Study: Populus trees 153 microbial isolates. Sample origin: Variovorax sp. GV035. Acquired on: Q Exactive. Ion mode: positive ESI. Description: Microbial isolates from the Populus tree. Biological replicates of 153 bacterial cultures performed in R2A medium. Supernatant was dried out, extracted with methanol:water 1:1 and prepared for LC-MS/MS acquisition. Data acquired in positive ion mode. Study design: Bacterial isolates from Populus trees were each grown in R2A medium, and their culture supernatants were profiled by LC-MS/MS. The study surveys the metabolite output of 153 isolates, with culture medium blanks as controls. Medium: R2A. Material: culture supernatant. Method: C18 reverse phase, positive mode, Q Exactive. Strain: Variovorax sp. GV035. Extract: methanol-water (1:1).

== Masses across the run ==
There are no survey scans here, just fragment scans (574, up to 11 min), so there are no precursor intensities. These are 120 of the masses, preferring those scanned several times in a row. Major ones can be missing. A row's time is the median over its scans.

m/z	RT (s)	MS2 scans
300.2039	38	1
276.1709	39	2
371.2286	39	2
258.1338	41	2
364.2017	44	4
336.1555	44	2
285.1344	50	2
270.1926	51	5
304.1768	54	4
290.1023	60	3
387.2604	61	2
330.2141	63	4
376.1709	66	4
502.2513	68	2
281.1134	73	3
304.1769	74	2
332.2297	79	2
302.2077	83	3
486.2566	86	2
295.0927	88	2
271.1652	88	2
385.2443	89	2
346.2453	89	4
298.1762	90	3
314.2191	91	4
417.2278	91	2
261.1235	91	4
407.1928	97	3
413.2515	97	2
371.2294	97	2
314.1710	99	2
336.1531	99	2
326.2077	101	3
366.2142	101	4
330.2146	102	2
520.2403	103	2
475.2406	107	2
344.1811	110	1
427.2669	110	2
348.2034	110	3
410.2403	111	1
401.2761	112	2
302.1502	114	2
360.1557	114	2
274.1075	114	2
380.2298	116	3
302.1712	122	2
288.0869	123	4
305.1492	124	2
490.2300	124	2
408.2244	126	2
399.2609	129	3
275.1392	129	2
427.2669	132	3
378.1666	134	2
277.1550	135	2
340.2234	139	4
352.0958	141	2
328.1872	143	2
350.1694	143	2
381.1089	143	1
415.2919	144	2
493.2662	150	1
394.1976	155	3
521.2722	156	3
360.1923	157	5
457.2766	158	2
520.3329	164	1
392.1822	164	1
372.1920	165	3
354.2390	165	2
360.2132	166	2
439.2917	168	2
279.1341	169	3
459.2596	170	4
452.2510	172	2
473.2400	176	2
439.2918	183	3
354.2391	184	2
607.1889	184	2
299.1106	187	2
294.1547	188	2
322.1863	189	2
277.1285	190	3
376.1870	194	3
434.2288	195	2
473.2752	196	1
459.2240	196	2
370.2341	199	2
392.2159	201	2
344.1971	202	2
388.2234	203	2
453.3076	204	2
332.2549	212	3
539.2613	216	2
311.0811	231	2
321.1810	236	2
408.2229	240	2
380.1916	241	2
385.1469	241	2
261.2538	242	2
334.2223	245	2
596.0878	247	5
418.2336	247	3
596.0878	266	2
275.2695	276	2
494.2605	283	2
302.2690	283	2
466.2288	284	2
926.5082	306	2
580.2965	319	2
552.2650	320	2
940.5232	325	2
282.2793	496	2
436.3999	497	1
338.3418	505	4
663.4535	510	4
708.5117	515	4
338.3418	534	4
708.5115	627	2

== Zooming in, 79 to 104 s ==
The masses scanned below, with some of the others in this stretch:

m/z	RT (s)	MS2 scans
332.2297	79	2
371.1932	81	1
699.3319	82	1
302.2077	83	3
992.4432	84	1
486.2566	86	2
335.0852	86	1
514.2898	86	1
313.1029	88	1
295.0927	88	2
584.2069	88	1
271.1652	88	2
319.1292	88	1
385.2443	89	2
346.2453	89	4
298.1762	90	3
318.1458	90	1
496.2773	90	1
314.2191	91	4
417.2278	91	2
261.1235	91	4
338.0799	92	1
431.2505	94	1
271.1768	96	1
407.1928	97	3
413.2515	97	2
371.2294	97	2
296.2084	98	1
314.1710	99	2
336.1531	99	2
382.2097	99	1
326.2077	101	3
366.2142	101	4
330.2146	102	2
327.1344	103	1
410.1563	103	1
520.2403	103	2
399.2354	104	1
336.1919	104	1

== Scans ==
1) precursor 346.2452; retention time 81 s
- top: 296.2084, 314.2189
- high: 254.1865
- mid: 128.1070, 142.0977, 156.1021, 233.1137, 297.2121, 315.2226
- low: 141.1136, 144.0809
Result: Ranked ion formulas (unconfirmed): C15H32N5O4+, score 0.20. Precursor loses CH4O to 314.2189. Small ions: 156.1021 C8H14NO2+, 142.0977 C6H12N3O+, 128.1070 C7H14NO+.

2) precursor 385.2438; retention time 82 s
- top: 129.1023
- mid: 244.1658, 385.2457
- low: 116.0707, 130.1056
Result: C18H33N4O5+; most likely C18H32N4O5 as [M+H]+. No structure assigned. (p = 0.99) Likely class: Carboxylic acids and derivatives.

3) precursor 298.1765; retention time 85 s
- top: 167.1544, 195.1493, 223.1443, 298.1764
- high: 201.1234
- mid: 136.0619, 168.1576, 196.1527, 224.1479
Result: Fragment formulas: 195.1493 C11H19N2O+, 167.1544 C10H19N2+. Best ion formula, uncertain: C14H24N3O4+. (p = 0.52)

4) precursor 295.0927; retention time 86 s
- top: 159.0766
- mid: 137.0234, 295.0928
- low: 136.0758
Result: Assigned product ions: 159.0766 C6H11N2O3+, 137.0234 C7H5O3+, 136.0758 C8H10NO+. Best ion formula, uncertain: C13H15N2O6+. (p = 0.86)

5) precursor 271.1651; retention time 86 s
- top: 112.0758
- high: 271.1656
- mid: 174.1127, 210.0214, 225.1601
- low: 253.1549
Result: Assigned ions: 174.1127 C8H16NO3+, 112.0758 C6H10NO+. C13H23N2O4+; most likely C13H22N2O4 as [M+H]+. No structure assigned. (p = 0.98)

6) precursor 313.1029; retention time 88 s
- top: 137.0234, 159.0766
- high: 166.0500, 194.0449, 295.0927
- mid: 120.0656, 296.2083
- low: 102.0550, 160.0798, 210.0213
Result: Tentatively CC(O)C(NC(=O)CNC(=O)c1cccc(O)c1O)C(=O)O or a related isomer (C13H16N2O7, [M+H]+). (p = 0.59)

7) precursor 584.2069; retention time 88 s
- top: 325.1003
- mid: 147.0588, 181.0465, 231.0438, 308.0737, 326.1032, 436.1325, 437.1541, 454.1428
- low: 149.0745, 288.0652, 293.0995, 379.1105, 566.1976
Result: Best ion formula, uncertain: C21H38N5O10S2+. (p = 0.52)

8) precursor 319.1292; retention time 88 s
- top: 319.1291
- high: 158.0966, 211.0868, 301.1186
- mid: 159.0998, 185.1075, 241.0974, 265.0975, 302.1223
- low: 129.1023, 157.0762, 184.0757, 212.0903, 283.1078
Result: Assigned ions: 301.1186 C16H17N2O4+, 158.0966 C11H12N+. Best ion formula, uncertain: C16H19N2O5+. (p = 0.65)

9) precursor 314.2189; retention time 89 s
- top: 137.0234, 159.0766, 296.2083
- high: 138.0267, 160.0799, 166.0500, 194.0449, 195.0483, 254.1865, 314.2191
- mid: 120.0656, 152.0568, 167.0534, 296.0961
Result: C14H28N5O3+; most likely C14H27N5O3 as [M+H]+. No structure assigned. (p = 0.71).
Chance of each structure for C14H27N5O3 [M+H]+: Acetyl-leucyl-argininal, CC(=O)NC(CC(C)C)C(=O)NC(C=O)CCCNC(=N)N: 16% | something else: 84%

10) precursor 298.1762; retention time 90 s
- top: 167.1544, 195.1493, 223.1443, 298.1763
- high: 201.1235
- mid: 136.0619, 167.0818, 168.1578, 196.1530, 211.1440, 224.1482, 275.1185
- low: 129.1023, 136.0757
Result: Fragment formulas: 223.1443 C12H19N2O2+, 201.1235 C9H17N2O3+, 195.1493 C11H19N2O+, 167.1544 C10H19N2+. Best ion formula, uncertain: C14H24N3O4+. (p = 0.52)

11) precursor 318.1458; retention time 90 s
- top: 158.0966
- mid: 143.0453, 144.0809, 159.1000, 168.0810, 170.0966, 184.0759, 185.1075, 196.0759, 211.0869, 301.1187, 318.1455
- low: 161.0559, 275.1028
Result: Fragment formulas: 301.1187 C16H17N2O4+, 196.0759 C13H10NO+, 185.1075 C12H13N2+, 184.0759 C12H10NO+, 168.0810 C12H10N+, 158.0966 C11H12N+. C16H20N3O4+; most likely C16H19N3O4 as [M+H]+. No structure assigned. (p = 0.98). Likely class: Harmala alkaloids.
Chance of each structure for C16H19N3O4 [M+H]+: CC1NC(C(=O)NC(CO)C(=O)O)Cc2c1[nH]c1ccccc21 (in silico): 14% | something else: 86%

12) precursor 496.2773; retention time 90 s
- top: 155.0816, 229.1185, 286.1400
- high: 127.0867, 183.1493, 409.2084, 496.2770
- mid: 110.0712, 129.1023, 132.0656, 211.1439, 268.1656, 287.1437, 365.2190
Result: Fragments: 409.2084 C19H29N4O6+, 286.1400 C12H20N3O5+, 229.1185 C10H17N2O4+, 183.1493 C10H19N2O+, 155.0816 C7H11N2O2+, 127.0867 C6H11N2O+. C23H38N5O7+; most likely C23H37N5O7 as [M+H]+. No structure assigned. (p = 0.97). Likely class: Polypeptides.
Chance of each structure for C23H37N5O7 [M+H]+: CC(C)CC(NC(=O)C1CCCN1)C(=O)NCC(=O)N1CCCC1C(=O)N1CC(O)CC1C(=O)O (in silico): 8% | CCC(C)C(NC(=O)C1CCCN1)C(=O)NCC(=O)N1CCCC1C(=O)N1CC(O)CC1C(=O)O (in silico): 3% | something else: 89%

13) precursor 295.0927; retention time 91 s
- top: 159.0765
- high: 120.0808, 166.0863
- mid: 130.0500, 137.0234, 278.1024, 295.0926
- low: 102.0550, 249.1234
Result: Appears at about the same time as scan 6, and the two masses fit one molecule, C13H16N2O7, as [M+H]+ there and [M+H-H2O]+ here. That would make the ion C13H15N2O6+.

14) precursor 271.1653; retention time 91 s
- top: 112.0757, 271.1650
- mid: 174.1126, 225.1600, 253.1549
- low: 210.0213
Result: C13H23N2O4+; most likely C13H22N2O4 as [M+H]+. No structure assigned. (p = 0.97)

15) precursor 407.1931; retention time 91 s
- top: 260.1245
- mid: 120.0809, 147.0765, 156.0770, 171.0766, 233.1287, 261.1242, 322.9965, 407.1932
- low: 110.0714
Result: Assigned product ions: 261.1242 C14H17N2O3+, 260.1245 C10H18N3O5+, 233.1287 C13H17N2O2+, 171.0766 C7H11N2O3+, 156.0770 C6H10N3O2+, 147.0765 C5H11N2O3+. C19H27N4O6+; most likely C19H26N4O6 as [M+H]+. No structure assigned. (p = 0.96)

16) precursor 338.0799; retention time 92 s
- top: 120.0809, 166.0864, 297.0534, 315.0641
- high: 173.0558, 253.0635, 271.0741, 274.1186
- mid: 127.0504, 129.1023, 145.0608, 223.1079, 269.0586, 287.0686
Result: Small ions: 173.0558 C6H9N2O4+, 145.0608 C5H9N2O3+, 127.0504 C5H7N2O2+.

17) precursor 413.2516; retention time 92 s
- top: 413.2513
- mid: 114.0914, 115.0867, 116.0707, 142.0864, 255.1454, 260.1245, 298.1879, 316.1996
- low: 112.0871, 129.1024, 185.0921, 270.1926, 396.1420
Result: C18H33N6O5+; most likely C18H32N6O5 as [M+H]+. No structure assigned. A better scan would help confirm this. (p = 0.84)

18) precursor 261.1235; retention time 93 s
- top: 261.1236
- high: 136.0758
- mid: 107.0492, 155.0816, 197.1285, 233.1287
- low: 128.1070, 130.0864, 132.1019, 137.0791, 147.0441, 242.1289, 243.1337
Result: The ion is C14H17N2O3+. (p = 1.00) Likely class: Carboxylic acids and derivatives.

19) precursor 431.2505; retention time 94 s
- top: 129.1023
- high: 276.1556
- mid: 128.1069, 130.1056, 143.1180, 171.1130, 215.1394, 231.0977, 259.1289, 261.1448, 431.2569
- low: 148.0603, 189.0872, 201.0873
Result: Fragments: 276.1556 C11H22N3O5+, 261.1448 C11H21N2O5+. C19H35N4O7+; most likely C19H34N4O7 as [M+H]+. No structure assigned. (p = 0.96)

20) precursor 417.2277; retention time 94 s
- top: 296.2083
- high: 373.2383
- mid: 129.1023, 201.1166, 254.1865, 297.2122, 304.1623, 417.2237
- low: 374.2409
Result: Precursor loses CO2 to 373.2383.

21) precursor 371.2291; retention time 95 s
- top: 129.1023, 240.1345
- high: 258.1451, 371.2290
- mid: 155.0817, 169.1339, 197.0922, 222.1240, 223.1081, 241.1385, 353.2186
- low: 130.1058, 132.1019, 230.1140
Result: The ion is C17H31N4O5+. (p = 1.00)

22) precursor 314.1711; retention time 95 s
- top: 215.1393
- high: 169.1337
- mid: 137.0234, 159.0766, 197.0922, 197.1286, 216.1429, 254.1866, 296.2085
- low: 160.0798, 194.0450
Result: C14H24N3O5+; most likely C14H23N3O5 as [M+H]+. No structure assigned. (p = 0.88).
Chance of each structure for C14H23N3O5 [M+H]+: CC(=O)NCC(=O)N1CCCC1C(=O)NC(C(=O)O)C(C)C (in silico): 15% | something else: 85%

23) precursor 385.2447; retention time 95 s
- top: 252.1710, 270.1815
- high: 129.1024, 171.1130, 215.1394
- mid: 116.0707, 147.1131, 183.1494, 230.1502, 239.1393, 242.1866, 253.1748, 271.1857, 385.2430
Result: C18H33N4O5+; most likely C18H32N4O5 as [M+H]+. No structure assigned. (p = 0.99). Likely class: Carboxylic acids and derivatives.
Chance of each structure for C18H32N4O5 [M+H]+: CC(=O)NC(CCCCN)C(=O)NC(C(=O)N1CCCC1C(=O)O)C(C)C (in silico): 16% | something else: 84%

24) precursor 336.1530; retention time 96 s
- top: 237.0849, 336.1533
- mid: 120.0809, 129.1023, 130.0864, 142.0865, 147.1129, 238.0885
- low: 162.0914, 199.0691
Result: Appears at about the same time as scan 22, and the two masses fit one molecule, C14H23N3O5, as [M+H]+ there and [M+Na]+ here. So this ion is probably C14H23N3NaO5+.

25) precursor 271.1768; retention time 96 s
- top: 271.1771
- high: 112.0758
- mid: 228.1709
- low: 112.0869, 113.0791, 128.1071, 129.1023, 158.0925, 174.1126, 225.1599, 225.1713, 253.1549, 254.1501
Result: Best ion formula, uncertain: C12H23N4O3+. (p = 0.59)

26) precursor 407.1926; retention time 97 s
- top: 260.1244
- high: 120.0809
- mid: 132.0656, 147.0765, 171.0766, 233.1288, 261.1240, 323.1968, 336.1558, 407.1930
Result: C19H27N4O6+; most likely C19H26N4O6 as [M+H]+. No structure assigned. (p = 0.97)

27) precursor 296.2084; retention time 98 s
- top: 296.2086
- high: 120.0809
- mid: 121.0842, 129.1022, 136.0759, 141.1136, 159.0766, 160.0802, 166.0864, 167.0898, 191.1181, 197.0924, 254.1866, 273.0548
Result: Ranked ion formulas (unconfirmed): C14H26N5O2+, score 0.62. If right, neutral C14H25N5O2, [M+H]+. Small ions: 141.1136 C6H13N4+.

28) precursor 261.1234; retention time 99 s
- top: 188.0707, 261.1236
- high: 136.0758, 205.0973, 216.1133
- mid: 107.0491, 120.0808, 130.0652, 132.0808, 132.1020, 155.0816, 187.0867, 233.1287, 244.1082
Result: Assigned product ions: 233.1287 C13H17N2O2+, 205.0973 C11H13N2O2+, 188.0707 C11H10NO2+, 136.0758 C8H10NO+, 132.0808 C9H10N+, 130.0652 C9H8N+. Tentatively cyclo(tyrosyl-prolyl), O=C1NC(Cc2ccc(O)cc2)C(=O)N2CCCC12 or a related isomer (C14H16N2O3, [M+H]+). (p = 0.56)

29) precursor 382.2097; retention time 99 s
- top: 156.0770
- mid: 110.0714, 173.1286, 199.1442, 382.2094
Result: Ranked ion formulas (unconfirmed): C17H28N5O5+, score 0.42. Small ions: 173.1286 C8H17N2O2+, 156.0770 C6H10N3O2+, 110.0714 C5H8N3+. Often a marker: 110.0714 (histidine immonium); isomers are possible.

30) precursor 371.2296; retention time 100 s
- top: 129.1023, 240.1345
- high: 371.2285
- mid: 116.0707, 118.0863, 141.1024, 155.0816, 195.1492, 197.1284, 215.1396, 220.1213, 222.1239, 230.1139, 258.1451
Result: Best ion formula, uncertain: C17H31N4O5+. (p = 0.79)

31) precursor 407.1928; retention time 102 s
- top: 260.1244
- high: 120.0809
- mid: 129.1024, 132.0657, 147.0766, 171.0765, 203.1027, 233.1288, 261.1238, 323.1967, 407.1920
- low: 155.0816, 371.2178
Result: C19H27N4O6+; most likely C19H26N4O6 as [M+H]+. No structure assigned. (p = 0.97)

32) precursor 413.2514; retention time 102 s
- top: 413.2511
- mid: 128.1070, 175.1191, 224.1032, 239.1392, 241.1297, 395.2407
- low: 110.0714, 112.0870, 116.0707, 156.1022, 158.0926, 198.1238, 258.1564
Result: C18H33N6O5+; most likely C18H32N6O5 as [M+H]+. No structure assigned. (p = 0.99) Likely class: Carboxylic acids and derivatives.

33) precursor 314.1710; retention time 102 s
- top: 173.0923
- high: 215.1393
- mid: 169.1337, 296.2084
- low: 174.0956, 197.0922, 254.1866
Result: C14H24N3O5+; most likely C14H23N3O5 as [M+H]+. No structure assigned. A better scan would help confirm this. (p = 0.80).
Chance of each structure for C14H23N3O5 [M+H]+: CC(=O)NCC(=O)N1CCCC1C(=O)NC(C(=O)O)C(C)C (in silico): 11% | something else: 89%

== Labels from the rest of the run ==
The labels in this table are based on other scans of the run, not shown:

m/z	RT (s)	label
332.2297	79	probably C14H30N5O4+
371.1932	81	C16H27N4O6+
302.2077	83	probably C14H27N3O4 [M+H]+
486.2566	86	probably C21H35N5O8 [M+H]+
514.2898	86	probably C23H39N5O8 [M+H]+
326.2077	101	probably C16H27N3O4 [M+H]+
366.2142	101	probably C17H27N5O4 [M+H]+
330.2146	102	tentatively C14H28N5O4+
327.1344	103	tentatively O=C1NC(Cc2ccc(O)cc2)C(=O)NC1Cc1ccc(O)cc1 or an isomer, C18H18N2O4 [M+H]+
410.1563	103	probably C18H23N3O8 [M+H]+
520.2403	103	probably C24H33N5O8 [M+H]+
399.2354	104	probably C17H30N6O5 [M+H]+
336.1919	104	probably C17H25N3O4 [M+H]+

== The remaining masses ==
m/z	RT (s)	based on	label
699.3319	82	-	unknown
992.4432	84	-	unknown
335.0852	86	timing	probably [M+Na]+ of the molecule that gives 313.1029 (tentatively CC(O)C(NC(=O)CNC(=O)c1cccc(O)c1O)C(=O)O or an isomer)
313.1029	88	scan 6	tentatively CC(O)C(NC(=O)CNC(=O)c1cccc(O)c1O)C(=O)O or an isomer, C13H16N2O7 [M+H]+
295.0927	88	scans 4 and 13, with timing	probably [M+H-H2O]+ of the molecule that gives 313.1029 (tentatively CC(O)C(NC(=O)CNC(=O)c1cccc(O)c1O)C(=O)O or an isomer)
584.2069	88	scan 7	tentatively C21H38N5O10S2+
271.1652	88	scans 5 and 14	probably C13H22N2O4 [M+H]+
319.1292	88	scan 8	tentatively C16H19N2O5+
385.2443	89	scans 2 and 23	probably C18H32N4O5 [M+H]+
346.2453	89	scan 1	unknown
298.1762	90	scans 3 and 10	tentatively C14H24N3O4+
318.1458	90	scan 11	probably C16H19N3O4 [M+H]+
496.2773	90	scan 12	probably C23H37N5O7 [M+H]+
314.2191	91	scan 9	probably C14H27N5O3 [M+H]+
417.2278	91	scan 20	unknown
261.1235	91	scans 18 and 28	tentatively cyclo(tyrosyl-prolyl) or an isomer, C14H16N2O3 [M+H]+
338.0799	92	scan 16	unknown
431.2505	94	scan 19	probably C19H34N4O7 [M+H]+
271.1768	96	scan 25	tentatively C12H23N4O3+
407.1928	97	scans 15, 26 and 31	probably C19H26N4O6 [M+H]+
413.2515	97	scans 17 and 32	probably C18H32N6O5 [M+H]+
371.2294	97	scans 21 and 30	C17H31N4O5+
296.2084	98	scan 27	unknown
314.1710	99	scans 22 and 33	probably C14H23N3O5 [M+H]+
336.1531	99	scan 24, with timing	probably [M+Na]+ of the molecule that gives 314.1710 (C14H23N3O5)
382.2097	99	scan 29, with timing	probably [M+H-NH3]+ of the molecule that gives 399.2354 (C17H30N6O5)

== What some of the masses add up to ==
- At 88 s, 3 masses probably come from one molecule, tentatively CC(O)C(NC(=O)CNC(=O)c1cccc(O)c1O)C(=O)O or an isomer (C13H16N2O7): 313.1029 [M+H]+, 335.0852 [M+Na]+ and 295.0927 [M+H-H2O]+.
- At 99 s, 2 masses probably come from one molecule, C14H23N3O5: 314.1710 [M+H]+ and 336.1531 [M+Na]+.
- At 104 s, 2 masses probably come from one molecule, C17H30N6O5: 399.2354 [M+H]+ and 382.2097 [M+H-NH3]+.